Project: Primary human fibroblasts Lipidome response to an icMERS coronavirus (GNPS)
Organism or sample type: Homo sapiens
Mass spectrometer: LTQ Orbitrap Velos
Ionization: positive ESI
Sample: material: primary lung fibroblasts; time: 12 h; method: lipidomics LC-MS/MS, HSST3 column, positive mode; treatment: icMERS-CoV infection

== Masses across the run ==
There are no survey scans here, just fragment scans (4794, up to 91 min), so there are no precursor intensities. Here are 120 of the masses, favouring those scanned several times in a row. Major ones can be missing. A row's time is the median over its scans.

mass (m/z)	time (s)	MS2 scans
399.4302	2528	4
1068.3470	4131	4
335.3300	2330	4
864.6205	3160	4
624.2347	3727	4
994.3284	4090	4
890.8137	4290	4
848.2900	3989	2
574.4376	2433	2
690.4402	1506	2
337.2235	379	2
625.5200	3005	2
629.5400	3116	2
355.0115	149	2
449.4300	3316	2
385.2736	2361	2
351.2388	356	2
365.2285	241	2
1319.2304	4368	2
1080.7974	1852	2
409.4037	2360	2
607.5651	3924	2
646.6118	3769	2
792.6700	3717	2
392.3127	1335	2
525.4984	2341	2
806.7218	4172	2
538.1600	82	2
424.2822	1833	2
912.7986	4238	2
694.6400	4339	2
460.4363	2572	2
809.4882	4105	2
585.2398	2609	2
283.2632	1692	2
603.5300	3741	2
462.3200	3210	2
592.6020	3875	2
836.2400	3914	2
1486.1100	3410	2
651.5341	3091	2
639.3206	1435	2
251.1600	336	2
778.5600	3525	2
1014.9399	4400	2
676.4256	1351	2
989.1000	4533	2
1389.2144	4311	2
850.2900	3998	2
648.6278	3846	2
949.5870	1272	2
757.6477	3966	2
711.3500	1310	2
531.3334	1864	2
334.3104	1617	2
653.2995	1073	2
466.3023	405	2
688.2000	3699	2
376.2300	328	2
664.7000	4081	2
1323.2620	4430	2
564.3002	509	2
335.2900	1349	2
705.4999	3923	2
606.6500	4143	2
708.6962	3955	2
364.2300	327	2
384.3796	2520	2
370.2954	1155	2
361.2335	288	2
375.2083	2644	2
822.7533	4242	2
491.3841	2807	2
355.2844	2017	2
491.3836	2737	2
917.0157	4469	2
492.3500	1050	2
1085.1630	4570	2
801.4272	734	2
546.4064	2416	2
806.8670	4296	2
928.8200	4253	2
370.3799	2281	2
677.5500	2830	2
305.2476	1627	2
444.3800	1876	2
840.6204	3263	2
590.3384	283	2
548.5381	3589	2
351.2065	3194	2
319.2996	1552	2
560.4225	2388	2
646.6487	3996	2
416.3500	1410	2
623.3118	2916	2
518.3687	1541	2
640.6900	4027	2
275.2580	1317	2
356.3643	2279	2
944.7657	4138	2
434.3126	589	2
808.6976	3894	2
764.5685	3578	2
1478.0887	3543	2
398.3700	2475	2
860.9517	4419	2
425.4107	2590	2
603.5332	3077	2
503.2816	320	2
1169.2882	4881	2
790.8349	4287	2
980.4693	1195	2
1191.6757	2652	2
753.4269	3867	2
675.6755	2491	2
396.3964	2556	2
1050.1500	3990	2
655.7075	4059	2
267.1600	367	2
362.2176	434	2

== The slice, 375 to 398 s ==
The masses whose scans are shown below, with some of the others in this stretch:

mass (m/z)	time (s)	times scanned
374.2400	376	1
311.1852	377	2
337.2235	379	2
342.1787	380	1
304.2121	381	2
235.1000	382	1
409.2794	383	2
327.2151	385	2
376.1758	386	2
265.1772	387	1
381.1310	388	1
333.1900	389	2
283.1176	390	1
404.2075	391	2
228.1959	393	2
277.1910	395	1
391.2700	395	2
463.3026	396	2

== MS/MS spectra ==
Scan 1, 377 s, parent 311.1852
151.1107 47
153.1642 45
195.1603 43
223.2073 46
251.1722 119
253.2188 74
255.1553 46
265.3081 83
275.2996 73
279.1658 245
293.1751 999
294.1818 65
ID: Precursor loses H2O to 293.1751. Tentative formulas, best first: C18H23N4O+ 0.19. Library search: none.

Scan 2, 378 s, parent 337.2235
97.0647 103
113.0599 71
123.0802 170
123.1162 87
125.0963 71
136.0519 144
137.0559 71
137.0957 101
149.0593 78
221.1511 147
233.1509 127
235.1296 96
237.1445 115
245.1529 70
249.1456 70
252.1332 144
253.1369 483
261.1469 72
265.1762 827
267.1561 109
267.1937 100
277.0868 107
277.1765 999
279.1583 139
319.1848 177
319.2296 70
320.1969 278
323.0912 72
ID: Precursor loses NH3 to 320.1969. Small ions: 123.1162 C9H15+. No confident formula. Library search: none.

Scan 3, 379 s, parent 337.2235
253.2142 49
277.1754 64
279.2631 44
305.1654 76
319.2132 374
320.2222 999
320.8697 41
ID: Precursor loses H2O to 319.2132. Tentative formulas, best first: C17H29N4O3+ 0.77. If right, neutral C17H28N4O3, [M+H]+. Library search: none.

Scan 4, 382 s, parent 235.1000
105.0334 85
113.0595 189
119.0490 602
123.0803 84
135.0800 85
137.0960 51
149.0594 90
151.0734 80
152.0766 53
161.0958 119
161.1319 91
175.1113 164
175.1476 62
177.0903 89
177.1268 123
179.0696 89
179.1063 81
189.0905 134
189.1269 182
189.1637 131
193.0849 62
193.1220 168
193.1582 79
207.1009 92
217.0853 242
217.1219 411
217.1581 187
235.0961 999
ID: Small ions: 161.1319 C12H17+. No confident formula. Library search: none.

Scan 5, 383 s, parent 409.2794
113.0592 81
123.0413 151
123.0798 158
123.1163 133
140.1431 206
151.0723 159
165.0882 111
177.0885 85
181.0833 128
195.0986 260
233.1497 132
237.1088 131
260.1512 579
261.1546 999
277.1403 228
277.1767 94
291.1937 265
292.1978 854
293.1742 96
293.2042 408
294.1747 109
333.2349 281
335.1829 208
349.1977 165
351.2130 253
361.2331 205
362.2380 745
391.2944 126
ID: Small ions: 140.1431 C9H18N+, 123.1163 C9H15+. No confident formula. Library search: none.

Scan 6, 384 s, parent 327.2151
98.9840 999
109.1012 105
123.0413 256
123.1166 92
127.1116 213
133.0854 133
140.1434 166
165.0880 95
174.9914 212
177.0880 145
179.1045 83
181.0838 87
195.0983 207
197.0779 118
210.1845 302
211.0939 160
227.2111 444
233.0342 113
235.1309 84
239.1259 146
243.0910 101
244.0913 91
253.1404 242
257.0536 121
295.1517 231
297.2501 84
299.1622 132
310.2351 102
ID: Small ions: 140.1434 C9H18N+, 123.1166 C9H15+, 109.1012 C8H13+. No confident formula. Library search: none.

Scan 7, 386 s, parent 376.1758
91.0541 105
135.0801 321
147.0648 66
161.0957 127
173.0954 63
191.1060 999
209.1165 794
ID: Ion C20H26NO6+, likely [M+NH4]+ of C20H22O6; structure open. Estimated probability 0.81.
Assigned peaks:
  m/z 91.0541 C7H7+
  m/z 135.0801 C9H11O+
  m/z 147.0648 C6H11O4+
  m/z 161.0957 C11H13O+
  m/z 173.0954 C12H13O+
  m/z 191.1060 C12H15O2+ (C8H11NO4 lost)
  m/z 209.1165 C12H17O3+ (C8H9NO3 lost)

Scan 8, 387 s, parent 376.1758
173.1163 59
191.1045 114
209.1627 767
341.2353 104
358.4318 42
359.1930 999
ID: Ion formula probably C20H26NO6+. A better scan would help confirm this. Much of the strong signal is not assigned to this ion.

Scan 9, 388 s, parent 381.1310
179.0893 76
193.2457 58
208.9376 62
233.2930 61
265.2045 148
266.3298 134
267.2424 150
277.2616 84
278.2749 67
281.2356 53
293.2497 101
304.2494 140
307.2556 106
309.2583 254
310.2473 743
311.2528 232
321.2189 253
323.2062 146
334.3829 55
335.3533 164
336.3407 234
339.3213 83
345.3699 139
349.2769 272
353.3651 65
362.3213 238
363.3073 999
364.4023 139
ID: Appears at about the same time as scan 7, and the two masses fit one molecule, C20H22O6, as [M+NH4]+ there and [M+Na]+ here. The ion is then C20H22NaO6+.

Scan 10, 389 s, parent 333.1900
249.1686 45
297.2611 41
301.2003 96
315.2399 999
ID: Composition C17H25N4O3+; not identified further. A better scan would help confirm this. Much of the strong signal is not assigned to this ion.

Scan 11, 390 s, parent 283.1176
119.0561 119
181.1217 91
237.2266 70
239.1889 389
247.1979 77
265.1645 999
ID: Ion formula probably C14H19O6+. A better scan would help confirm this. Much of the strong signal is not assigned to this ion.

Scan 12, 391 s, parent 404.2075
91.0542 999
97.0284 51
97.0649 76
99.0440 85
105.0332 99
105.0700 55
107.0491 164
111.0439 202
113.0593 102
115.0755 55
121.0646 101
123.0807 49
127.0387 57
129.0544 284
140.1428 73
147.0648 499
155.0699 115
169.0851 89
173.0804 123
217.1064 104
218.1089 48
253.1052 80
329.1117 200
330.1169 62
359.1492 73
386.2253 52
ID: Composition C22H30NO6+; not identified further. Estimated probability 0.94.
Assigned peaks:
  m/z 91.0542 C7H7+
  m/z 97.0284 C5H5O2+
  m/z 97.0649 C6H9O+
  m/z 99.0440 C5H7O2+
  m/z 105.0332 C7H5O+
  m/z 105.0700 C8H9+
  m/z 107.0491 C7H7O+
  m/z 111.0439 C6H7O2+
  m/z 113.0593 C6H9O2+
  m/z 115.0755 C6H11O2+
  m/z 121.0646 C8H9O+
  m/z 123.0807 C8H11O+
  m/z 127.0387 C6H7O3+
  m/z 129.0544 C6H9O3+
  m/z 147.0648 C6H11O4+
  m/z 155.0699 C8H11O3+
  m/z 169.0851 C9H13O3+
  m/z 173.0804 C8H13O4+
  m/z 217.1064 C10H17O5+ (C12H13NO lost)
  m/z 253.1052 C13H17O5+ (C9H13NO lost)
  m/z 359.1492 C20H23O6+ (C2H7N lost)

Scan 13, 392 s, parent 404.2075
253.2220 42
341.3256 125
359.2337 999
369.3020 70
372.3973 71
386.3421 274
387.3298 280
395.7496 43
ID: Composition C22H30NO6+; not identified further. A better scan would help confirm this. Much of the strong signal is not assigned to this ion.

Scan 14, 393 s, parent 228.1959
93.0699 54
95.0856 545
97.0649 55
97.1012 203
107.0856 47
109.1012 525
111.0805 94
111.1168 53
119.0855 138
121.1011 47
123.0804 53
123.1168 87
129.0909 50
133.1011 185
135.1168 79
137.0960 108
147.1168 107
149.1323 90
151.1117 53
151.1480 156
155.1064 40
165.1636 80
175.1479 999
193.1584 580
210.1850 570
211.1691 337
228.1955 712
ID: Composition C13H26NO2+; not identified further. Estimated probability 1.00. Likely class: Fatty Acyls.
Assigned peaks:
  m/z 93.0699 C7H9+
  m/z 95.0856 C7H11+ (C6H15NO2 lost)
  m/z 97.0649 C6H9O+ (C7H17NO lost)
  m/z 97.1012 C7H13+ (C6H13NO2 lost)
  m/z 107.0856 C8H11+
  m/z 109.1012 C8H13+ (C5H13NO2 lost)
  m/z 111.0805 C7H11O+ (C6H15NO lost)
  m/z 111.1168 C8H15+ (C5H11NO2 lost)
  m/z 119.0855 C9H11+
  m/z 121.1011 C9H13+
  m/z 123.0804 C8H11O+
  m/z 123.1168 C9H15+ (C4H11NO2 lost)
  m/z 129.0909 C7H13O2+ (C6H13N lost)
  m/z 133.1011 C10H13+
  m/z 135.1168 C10H15+
  m/z 147.1168 C11H15+
  m/z 149.1323 C11H17+
  m/z 151.1117 C10H15O+
  m/z 151.1480 C11H19+ (C2H7NO2 lost)
  m/z 155.1064 C9H15O2+ (C4H11N lost)
  m/z 165.1636 C12H21+ (CH5NO2 lost)
  m/z 175.1479 C13H19+ (2 H2O + NH3 lost)
  m/z 193.1584 C13H21O+ (H2O + NH3 lost)
  m/z 210.1850 C13H24NO+ (H2O lost)
  m/z 211.1691 C13H23O2+ (NH3 lost)
  m/z 228.1955 precursor

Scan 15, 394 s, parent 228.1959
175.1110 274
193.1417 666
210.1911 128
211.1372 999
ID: Composition C13H26NO2+; not identified further. A better scan would help confirm this. Much of the strong signal is not assigned to this ion.

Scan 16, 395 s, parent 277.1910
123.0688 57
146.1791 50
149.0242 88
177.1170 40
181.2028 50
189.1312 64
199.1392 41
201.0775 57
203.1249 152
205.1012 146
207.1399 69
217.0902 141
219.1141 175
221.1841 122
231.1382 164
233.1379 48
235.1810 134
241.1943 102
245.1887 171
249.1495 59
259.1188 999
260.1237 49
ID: Ion formula probably C16H25N2O2+. A better scan would help confirm this.

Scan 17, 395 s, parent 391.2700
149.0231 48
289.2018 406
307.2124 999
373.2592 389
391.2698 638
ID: Ion C21H35N4O3+, likely [M+H]+ of C21H34N4O3; structure open. Estimated probability 0.93.
Assigned peaks:
  m/z 149.0231 C8H5O3+
  m/z 289.2018 C16H25N4O+ (C5H10O2 lost)
  m/z 307.2124 C16H27N4O2+ (C5H8O lost)
  m/z 373.2592 C21H33N4O2+ (H2O lost)
  m/z 391.2698 precursor
Candidates for C21H34N4O3 [M+H]+, with the chance of each:
  CCCCC(=O)Nc1cc(NC(=O)CCCC)c(NC(=O)CCCC)cc1N (in silico) (13%)
  CC(C)(C)C(=O)Nc1cc(NC(=O)C(C)(C)C)c(NC(=O)C(C)(C)C)cc1N (in silico) (5%)
  something else (82%)

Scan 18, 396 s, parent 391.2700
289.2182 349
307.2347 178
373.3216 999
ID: Composition C21H35N4O3+; not identified further. A better scan would help confirm this. Much of the strong signal is not assigned to this ion.

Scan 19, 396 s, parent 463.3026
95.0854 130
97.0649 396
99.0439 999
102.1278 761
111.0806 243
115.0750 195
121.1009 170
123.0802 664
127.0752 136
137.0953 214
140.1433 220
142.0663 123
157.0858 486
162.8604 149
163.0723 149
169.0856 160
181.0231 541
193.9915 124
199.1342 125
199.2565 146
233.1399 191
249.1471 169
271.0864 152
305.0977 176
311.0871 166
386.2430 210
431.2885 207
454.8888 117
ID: Small ions: 140.1433 C9H18N+, 121.1009 C9H13+, 102.1278 C6H16N+, 95.0854 C7H11+. No confident formula. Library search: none.

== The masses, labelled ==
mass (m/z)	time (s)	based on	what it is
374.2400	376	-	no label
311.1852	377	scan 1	no label
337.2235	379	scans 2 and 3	no label
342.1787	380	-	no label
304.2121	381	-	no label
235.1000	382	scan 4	no label
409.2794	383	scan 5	no label
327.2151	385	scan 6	no label
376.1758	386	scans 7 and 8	probably C20H22O6 [M+NH4]+
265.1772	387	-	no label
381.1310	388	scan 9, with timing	probably [M+Na]+ of the molecule that gives 376.1758 (C20H22O6)
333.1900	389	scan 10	probably C17H25N4O3+ (the spectrum may be mixed)
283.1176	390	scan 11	tentatively C14H19O6+ (the spectrum may be mixed)
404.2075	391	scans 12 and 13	C22H30NO6+
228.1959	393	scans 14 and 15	C13H26NO2+
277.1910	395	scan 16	tentatively C16H25N2O2+
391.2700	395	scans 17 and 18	probably C21H34N4O3 [M+H]+
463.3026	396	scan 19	no label

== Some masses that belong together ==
- At 386 s, 2 masses probably come from one molecule, C20H22O6: 376.1758 [M+NH4]+ and 381.1310 [M+Na]+.